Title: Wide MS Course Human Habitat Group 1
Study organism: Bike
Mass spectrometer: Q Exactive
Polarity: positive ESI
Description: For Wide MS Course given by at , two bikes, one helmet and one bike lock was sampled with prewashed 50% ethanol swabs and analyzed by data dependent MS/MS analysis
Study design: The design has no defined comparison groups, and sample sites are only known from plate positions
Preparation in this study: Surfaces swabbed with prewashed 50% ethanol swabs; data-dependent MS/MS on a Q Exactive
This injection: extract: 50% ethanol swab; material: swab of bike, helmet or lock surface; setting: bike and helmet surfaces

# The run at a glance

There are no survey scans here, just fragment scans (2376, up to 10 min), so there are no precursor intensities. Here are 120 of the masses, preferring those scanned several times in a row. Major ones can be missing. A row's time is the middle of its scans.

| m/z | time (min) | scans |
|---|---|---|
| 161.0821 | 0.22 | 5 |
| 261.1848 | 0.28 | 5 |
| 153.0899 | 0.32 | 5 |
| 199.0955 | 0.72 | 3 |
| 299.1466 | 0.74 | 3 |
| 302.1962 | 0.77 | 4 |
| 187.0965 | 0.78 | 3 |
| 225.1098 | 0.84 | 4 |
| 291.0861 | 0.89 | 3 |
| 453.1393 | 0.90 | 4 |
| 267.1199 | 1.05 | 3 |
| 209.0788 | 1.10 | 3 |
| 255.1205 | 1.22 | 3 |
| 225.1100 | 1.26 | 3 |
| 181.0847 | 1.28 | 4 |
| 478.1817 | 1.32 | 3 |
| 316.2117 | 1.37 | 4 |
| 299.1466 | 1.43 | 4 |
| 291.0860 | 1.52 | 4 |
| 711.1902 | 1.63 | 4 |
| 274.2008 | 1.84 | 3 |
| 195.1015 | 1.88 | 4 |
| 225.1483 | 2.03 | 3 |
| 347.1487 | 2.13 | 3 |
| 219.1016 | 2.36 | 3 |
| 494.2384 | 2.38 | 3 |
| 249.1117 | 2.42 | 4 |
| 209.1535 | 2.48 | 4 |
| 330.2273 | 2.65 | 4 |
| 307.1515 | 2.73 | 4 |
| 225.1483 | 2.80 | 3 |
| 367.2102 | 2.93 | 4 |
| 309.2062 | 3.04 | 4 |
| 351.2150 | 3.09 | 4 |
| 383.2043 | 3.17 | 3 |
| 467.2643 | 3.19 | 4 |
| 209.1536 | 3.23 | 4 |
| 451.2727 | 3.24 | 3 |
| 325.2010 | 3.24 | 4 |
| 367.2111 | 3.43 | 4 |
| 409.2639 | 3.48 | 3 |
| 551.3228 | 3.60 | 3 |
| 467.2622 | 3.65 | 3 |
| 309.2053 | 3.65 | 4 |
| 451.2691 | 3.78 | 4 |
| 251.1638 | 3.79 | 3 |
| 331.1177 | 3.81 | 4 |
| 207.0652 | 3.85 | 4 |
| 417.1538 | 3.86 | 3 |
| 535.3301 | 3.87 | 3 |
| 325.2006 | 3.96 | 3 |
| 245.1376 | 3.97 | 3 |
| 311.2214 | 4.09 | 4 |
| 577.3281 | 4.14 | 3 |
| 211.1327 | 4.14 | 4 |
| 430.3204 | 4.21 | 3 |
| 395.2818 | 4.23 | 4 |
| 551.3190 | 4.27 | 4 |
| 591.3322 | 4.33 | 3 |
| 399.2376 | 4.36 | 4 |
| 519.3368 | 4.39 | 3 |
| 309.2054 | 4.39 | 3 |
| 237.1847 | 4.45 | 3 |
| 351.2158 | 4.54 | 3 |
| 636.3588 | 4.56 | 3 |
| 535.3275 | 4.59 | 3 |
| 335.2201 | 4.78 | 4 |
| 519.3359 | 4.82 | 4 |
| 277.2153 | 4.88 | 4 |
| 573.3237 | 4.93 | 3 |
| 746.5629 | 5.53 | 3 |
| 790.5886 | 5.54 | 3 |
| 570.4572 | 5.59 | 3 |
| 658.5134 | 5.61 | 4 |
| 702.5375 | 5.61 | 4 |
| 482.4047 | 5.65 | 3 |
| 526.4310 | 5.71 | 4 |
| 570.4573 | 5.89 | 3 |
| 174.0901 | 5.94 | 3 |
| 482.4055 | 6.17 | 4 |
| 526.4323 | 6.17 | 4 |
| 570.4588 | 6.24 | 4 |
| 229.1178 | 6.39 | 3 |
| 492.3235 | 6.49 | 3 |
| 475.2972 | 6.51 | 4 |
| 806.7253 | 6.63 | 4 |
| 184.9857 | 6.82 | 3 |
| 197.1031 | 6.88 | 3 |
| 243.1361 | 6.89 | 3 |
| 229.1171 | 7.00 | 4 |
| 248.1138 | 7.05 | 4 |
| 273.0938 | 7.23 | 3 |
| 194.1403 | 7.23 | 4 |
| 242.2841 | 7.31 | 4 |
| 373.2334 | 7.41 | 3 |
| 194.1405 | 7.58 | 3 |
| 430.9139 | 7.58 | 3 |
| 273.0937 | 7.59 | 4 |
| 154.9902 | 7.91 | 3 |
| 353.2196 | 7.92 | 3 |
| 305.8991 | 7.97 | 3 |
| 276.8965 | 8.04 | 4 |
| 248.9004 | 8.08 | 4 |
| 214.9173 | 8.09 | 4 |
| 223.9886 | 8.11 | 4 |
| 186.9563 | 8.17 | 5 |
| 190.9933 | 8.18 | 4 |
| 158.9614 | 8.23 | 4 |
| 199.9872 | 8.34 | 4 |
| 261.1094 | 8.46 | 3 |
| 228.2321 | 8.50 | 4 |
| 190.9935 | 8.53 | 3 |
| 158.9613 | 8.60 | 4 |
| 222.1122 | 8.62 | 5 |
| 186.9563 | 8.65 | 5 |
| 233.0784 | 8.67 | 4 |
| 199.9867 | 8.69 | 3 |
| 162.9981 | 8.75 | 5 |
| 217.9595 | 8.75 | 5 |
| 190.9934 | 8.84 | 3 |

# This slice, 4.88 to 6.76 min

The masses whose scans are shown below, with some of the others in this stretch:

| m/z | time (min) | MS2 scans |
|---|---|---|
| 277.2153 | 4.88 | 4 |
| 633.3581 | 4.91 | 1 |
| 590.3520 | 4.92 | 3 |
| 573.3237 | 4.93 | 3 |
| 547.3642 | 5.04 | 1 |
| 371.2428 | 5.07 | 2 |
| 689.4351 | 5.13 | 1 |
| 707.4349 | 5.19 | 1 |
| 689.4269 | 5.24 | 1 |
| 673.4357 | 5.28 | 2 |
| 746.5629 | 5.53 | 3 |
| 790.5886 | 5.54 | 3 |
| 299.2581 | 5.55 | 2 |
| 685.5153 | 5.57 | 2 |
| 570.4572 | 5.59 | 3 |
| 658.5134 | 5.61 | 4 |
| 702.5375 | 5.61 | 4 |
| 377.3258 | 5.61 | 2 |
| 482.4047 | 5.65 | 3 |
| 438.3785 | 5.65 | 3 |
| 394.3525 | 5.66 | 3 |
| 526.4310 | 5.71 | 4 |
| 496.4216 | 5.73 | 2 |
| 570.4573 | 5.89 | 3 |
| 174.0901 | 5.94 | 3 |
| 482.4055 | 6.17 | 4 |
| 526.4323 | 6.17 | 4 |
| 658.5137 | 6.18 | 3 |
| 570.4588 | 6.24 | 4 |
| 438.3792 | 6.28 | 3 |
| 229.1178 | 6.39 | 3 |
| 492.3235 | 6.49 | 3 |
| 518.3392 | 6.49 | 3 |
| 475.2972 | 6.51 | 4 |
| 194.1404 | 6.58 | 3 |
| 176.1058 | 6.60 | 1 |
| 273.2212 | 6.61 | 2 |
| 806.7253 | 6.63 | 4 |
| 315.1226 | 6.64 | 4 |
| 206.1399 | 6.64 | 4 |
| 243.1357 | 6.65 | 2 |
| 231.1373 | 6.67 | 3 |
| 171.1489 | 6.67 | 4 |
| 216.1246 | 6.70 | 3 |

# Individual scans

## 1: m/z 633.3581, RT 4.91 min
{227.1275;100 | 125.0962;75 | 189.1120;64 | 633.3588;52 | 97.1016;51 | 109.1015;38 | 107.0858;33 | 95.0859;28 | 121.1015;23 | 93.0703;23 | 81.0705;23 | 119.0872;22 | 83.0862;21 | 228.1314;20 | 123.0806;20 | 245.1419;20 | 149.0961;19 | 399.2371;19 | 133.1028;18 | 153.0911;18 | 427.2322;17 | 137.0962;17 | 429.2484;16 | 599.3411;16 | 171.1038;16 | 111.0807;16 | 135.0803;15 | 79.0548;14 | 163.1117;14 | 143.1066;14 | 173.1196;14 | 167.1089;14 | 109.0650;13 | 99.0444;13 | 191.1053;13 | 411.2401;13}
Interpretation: By mass alone: 163.1117 C11H15O+, 143.1066 C8H15O2+, 137.0962 C9H13O+, 111.0807 C7H11O+, 109.1015 C8H13+, 109.0650 C7H9O+, 107.0858 C8H11+, 99.0444 C5H7O2+, 97.1016 C7H13+, 95.0859 C7H11+, 93.0703 C7H9+, 83.0862 C6H11+, 81.0705 C6H9+, 79.0548 C6H7+.

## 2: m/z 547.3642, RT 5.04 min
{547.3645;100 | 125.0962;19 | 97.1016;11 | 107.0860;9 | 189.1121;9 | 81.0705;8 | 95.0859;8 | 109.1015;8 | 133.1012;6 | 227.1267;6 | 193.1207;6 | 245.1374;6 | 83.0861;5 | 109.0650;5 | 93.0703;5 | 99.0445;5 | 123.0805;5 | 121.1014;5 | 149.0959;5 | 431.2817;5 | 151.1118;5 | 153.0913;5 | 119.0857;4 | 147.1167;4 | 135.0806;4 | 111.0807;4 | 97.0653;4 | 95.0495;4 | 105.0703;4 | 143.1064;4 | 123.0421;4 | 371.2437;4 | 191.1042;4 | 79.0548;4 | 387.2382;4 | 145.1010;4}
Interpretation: By mass alone: 151.1118 C10H15O+, 147.1167 C11H15+, 145.1010 C11H13+, 119.0857 C9H11+, 111.0807 C7H11O+, 109.1015 C8H13+, 109.0650 C7H9O+, 107.0860 C8H11+, 105.0703 C8H9+, 99.0445 C5H7O2+, 97.1016 C7H13+, 97.0653 C6H9O+, 95.0859 C7H11+, 95.0495 C6H7O+, 93.0703 C7H9+, 83.0861 C6H11+, 81.0705 C6H9+, 79.0548 C6H7+. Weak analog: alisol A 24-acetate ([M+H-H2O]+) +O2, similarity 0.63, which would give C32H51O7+.

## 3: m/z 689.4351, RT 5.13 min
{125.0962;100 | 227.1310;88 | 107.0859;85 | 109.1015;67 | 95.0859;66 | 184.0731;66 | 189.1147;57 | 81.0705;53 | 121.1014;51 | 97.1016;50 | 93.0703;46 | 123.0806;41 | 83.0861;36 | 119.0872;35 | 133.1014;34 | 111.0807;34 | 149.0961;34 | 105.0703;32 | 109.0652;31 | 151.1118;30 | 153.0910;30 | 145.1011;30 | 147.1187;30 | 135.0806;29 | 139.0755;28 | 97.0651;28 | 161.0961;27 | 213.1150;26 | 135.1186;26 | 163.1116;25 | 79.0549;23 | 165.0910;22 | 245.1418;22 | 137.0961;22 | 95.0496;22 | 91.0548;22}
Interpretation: By mass alone: 163.1116 C11H15O+, 151.1118 C10H15O+, 145.1011 C11H13+, 137.0961 C9H13O+, 111.0807 C7H11O+, 109.1015 C8H13+, 109.0652 C7H9O+, 107.0859 C8H11+, 105.0703 C8H9+, 97.1016 C7H13+, 97.0651 C6H9O+, 95.0859 C7H11+, 95.0496 C6H7O+, 93.0703 C7H9+, 91.0548 C7H7+, 83.0861 C6H11+, 81.0705 C6H9+, 79.0549 C6H7+. Possible markers: 91.0548 (benzyl or tropylium).

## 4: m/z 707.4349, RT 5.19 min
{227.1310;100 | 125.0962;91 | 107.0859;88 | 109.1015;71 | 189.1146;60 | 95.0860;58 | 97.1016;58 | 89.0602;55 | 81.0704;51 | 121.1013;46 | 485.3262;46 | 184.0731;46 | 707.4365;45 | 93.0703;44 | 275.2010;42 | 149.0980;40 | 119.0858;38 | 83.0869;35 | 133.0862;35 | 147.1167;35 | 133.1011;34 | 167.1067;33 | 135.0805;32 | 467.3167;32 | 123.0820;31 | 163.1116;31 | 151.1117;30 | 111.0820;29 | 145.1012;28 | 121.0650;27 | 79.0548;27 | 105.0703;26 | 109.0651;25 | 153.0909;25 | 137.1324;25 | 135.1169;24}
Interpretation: By mass alone: 163.1116 C11H15O+, 151.1117 C10H15O+, 147.1167 C11H15+, 145.1012 C11H13+, 137.1324 C10H17+, 135.1169 C10H15+, 121.0650 C8H9O+, 119.0858 C9H11+, 109.1015 C8H13+, 109.0651 C7H9O+, 107.0859 C8H11+, 105.0703 C8H9+, 97.1016 C7H13+, 95.0860 C7H11+, 93.0703 C7H9+, 89.0602 C4H9O2+, 81.0704 C6H9+, 79.0548 C6H7+. Possible markers: 89.0602 (polyethylene glycol unit).

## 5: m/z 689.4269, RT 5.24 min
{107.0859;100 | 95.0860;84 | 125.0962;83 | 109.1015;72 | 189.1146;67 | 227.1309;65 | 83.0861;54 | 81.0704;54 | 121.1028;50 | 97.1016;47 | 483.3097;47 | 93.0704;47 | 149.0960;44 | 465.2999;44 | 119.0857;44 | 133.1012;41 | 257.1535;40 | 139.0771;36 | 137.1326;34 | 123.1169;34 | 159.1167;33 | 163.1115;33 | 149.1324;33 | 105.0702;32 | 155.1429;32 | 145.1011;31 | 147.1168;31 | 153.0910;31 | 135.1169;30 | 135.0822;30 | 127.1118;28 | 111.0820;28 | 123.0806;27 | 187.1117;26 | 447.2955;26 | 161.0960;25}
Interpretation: By mass alone: 159.1167 C12H15+, 155.1429 C10H19O+, 149.1324 C11H17+, 147.1168 C11H15+, 145.1011 C11H13+, 137.1326 C10H17+, 135.1169 C10H15+, 127.1118 C8H15O+, 123.1169 C9H15+, 119.0857 C9H11+, 109.1015 C8H13+, 107.0859 C8H11+, 105.0702 C8H9+, 97.1016 C7H13+, 95.0860 C7H11+, 93.0704 C7H9+, 83.0861 C6H11+, 81.0704 C6H9+. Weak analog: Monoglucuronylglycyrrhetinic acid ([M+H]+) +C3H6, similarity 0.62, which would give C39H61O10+.

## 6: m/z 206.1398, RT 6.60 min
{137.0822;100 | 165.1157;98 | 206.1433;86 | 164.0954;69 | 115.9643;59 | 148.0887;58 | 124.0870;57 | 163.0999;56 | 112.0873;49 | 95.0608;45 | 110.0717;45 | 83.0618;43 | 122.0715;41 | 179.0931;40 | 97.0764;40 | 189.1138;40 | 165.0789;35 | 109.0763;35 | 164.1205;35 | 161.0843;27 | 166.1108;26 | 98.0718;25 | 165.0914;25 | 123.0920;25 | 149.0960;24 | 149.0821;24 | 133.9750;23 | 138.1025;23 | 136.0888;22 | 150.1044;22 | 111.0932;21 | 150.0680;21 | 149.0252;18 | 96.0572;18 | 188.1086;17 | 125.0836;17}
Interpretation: Precursor loses NH3 to 189.1138. By mass alone: 149.0821 C7H9N4+, 138.1025 C7H12N3+, 137.0822 C6H9N4+, 124.0870 C6H10N3+, 122.0715 C6H8N3+, 109.0763 C6H9N2+, 97.0764 C5H9N2+, 95.0608 C5H7N2+.

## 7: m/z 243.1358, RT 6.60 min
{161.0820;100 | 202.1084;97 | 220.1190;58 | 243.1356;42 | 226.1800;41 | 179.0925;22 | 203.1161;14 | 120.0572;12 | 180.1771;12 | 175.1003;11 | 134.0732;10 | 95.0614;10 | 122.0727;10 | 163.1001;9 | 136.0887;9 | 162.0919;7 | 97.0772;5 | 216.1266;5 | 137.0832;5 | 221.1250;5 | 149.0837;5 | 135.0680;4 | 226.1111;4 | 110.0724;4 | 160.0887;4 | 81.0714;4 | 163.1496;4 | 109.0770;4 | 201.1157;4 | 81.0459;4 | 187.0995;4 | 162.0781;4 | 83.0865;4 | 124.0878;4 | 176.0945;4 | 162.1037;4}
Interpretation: Ion formula probably C12H15N6+. Another ion of the same compound would help confirm this. (p = 0.88).
Peaks: 243.1356 = C12H15N6+ precursor; 203.1161 = C10H13N5+•; 202.1084 = C10H12N5+ (C2H3N lost); 161.0820 = C8H9N4+ (C4H6N2 lost); 137.0832 = C6H9N4+; 109.0770 = C6H9N2+; 95.0614 = C5H7N2+

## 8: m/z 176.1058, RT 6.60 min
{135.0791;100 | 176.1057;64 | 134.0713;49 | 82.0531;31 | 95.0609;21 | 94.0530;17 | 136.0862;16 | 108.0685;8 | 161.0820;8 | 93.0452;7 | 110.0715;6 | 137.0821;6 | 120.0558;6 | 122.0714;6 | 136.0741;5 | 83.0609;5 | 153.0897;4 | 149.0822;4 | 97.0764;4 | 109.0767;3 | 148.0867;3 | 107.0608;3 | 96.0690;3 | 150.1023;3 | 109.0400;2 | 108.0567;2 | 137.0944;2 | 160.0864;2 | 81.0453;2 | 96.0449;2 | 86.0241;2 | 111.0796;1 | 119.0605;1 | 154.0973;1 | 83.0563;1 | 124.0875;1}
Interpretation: By mass alone: 161.0820 C8H9N4+, 137.0821 C6H9N4+, 134.0713 C7H8N3+, 122.0714 C6H8N3+, 120.0558 C6H6N3+, 110.0715 C5H8N3+.

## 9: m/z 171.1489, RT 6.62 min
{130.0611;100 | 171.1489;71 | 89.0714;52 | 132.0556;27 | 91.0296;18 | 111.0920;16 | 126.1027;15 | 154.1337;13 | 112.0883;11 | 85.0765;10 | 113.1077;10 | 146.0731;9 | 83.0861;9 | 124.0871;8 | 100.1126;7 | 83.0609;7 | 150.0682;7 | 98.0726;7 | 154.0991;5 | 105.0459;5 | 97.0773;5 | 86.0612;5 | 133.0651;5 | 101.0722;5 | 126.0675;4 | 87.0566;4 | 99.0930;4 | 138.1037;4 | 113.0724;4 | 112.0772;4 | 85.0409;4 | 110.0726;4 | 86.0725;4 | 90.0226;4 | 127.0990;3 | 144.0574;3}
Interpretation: Ion formula probably C9H19N2O+. This spectrum alone may not be enough to confirm it.

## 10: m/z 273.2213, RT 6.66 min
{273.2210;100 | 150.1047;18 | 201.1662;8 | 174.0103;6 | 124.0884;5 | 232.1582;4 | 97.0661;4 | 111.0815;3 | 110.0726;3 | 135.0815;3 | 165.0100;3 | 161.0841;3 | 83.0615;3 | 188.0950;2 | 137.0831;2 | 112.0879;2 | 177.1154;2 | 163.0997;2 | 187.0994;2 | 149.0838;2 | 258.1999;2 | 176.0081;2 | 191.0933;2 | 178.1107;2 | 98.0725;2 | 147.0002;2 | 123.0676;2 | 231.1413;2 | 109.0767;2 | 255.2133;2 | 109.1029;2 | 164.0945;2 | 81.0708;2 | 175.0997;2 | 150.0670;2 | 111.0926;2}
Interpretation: Ion formula probably C19H29O+. A better scan would help confirm this.

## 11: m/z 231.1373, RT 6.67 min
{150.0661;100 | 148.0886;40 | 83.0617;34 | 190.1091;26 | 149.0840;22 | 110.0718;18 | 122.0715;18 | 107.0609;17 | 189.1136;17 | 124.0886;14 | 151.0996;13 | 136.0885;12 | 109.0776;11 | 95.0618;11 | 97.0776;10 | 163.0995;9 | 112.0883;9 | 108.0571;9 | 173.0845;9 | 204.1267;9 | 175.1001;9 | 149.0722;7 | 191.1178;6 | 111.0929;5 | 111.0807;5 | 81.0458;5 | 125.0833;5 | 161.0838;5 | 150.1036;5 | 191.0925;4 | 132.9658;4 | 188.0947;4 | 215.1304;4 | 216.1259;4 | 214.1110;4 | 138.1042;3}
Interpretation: By mass alone: 122.0715 C6H8N3+, 111.0807 C7H11O+.

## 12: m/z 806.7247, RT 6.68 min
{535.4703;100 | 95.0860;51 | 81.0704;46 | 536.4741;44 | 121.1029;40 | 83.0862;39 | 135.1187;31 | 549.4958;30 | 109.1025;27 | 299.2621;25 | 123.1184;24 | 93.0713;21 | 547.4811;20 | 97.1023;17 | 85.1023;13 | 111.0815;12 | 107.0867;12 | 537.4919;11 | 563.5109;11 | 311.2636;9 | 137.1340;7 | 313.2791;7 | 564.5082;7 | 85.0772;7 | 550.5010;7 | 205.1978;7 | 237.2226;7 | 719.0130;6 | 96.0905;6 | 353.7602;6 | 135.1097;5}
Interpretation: By mass alone: 95.0860 C7H11+, 83.0862 C6H11+, 81.0704 C6H9+. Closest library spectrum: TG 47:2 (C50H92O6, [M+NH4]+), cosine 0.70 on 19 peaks; too weak to name it.

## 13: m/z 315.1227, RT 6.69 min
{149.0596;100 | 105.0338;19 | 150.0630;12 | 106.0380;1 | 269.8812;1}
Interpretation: Likely Diethylene glycol dibenzoate, O=C(OCCOCCOC(=O)c1ccccc1)c1ccccc1 or a close isomer (C18H18O5, [M+H]+). (p = 0.89).
Structure candidates for C18H18O5 [M+H]+, most likely first: Diethylene glycol dibenzoate, O=C(OCCOCCOC(=O)c1ccccc1)c1ccccc1 0.42; something else 0.58
Peaks: 149.0596 = C9H9O2+; 105.0338 = C7H5O+

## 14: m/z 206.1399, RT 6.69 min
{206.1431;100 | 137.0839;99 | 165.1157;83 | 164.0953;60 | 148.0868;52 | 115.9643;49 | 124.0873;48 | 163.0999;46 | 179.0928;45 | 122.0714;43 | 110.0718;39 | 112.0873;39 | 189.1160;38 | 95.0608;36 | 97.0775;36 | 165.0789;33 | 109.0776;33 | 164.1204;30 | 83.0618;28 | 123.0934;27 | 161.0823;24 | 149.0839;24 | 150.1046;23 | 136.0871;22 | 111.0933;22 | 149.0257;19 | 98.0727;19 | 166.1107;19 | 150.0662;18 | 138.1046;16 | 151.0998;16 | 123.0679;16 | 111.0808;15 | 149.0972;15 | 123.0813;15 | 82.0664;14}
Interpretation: Precursor loses C2H7N to 161.0823. By mass alone: 161.0823 C8H9N4+, 148.0868 C8H10N3+, 136.0871 C7H10N3+, 122.0714 C6H8N3+, 95.0608 C5H7N2+.

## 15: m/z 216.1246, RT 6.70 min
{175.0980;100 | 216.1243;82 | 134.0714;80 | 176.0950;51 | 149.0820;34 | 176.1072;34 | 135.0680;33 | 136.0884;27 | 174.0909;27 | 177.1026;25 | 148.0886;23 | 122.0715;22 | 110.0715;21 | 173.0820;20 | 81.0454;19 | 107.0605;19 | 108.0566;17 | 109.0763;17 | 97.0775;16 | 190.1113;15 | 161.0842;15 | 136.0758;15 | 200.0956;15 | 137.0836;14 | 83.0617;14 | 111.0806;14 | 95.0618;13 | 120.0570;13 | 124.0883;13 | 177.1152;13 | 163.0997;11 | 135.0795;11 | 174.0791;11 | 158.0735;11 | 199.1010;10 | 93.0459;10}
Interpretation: Ion formula C11H14N5+; adduct and structure open. A better scan would help confirm this.

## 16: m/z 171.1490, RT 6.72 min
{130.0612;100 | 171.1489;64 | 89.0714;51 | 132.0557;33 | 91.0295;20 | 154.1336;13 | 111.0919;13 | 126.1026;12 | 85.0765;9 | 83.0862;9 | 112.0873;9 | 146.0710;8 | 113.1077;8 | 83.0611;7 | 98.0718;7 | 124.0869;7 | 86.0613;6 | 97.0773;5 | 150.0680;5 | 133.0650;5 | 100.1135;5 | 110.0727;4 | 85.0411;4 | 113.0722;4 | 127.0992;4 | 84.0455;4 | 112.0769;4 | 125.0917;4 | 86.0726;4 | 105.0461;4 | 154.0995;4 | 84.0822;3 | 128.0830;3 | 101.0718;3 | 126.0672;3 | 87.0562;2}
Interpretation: Ion formula probably C9H19N2O+. This spectrum alone may not be enough to confirm it.

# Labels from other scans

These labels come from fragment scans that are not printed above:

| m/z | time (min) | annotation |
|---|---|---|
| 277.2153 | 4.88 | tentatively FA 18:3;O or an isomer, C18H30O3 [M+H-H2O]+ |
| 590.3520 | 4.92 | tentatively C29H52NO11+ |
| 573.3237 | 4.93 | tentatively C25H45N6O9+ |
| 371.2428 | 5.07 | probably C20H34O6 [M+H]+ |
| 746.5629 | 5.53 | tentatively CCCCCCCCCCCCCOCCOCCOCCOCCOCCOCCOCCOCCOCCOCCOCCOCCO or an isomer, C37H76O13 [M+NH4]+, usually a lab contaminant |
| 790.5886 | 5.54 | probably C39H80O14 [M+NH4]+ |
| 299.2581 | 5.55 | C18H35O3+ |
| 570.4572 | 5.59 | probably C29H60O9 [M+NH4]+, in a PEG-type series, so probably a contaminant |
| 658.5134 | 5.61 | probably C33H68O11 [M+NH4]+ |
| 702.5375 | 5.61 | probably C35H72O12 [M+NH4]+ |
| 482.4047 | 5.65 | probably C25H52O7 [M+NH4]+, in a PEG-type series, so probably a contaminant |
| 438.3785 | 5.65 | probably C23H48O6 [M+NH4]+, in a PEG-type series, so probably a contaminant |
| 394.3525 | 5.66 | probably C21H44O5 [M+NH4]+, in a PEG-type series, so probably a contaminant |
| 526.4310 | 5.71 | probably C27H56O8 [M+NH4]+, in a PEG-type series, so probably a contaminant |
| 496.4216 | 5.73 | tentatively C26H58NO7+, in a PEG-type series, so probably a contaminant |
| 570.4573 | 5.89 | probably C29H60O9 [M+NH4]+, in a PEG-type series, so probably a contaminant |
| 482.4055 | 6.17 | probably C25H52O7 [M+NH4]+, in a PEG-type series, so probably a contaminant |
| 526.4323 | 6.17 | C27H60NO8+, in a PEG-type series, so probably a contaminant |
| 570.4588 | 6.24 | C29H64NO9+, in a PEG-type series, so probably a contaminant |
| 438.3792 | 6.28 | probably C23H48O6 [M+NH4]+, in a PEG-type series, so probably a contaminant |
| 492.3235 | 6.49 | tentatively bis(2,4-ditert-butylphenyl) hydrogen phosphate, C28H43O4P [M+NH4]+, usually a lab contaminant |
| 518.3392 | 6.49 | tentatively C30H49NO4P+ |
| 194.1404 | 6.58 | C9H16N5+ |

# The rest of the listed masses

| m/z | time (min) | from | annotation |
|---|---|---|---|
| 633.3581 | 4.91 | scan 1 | no label |
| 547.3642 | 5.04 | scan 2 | no label |
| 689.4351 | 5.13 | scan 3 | no label |
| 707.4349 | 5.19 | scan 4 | no label |
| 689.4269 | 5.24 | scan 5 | no label |
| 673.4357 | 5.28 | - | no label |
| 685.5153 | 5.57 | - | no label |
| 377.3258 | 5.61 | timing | probably [M+H]+ of the molecule that gives 394.3525 (C21H44O5), in a PEG-type series, so probably a contaminant |
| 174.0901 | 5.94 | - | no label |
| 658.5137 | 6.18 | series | probably a PEG-type polymer or detergent, one of a series with steps of C2H4O |
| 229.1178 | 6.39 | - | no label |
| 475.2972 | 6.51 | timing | probably [M+H]+ of the molecule that gives 492.3235 (C28H43O4P), usually a lab contaminant |
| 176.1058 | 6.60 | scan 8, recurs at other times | no label (perhaps background, or a peak's tail) |
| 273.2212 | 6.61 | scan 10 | tentatively C19H29O+ |
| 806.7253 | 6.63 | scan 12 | no label |
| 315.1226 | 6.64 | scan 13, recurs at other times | likely Diethylene glycol dibenzoate or an isomer, C18H18O5 [M+H]+, usually a lab contaminant (perhaps background, or a peak's tail) |
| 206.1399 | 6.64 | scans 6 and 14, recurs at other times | no label (perhaps background, or a peak's tail) |
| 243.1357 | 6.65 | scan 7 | tentatively C12H15N6+ |
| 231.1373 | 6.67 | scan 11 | no label |
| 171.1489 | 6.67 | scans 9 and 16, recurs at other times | tentatively C9H19N2O+ (perhaps background, or a peak's tail) |
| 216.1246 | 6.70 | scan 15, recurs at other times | probably C11H14N5+ (perhaps background, or a peak's tail) |

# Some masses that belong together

- At 5.66 min, 2 masses probably come from one molecule, C21H44O5, in a PEG-type series, so probably a contaminant: 394.3525 [M+NH4]+ and 377.3258 [M+H]+.
- At 6.49 min, 2 masses probably come from one molecule, tentatively bis(2,4-ditert-butylphenyl) hydrogen phosphate (C28H43O4P), usually a lab contaminant: 492.3235 [M+NH4]+ and 475.2972 [M+H]+.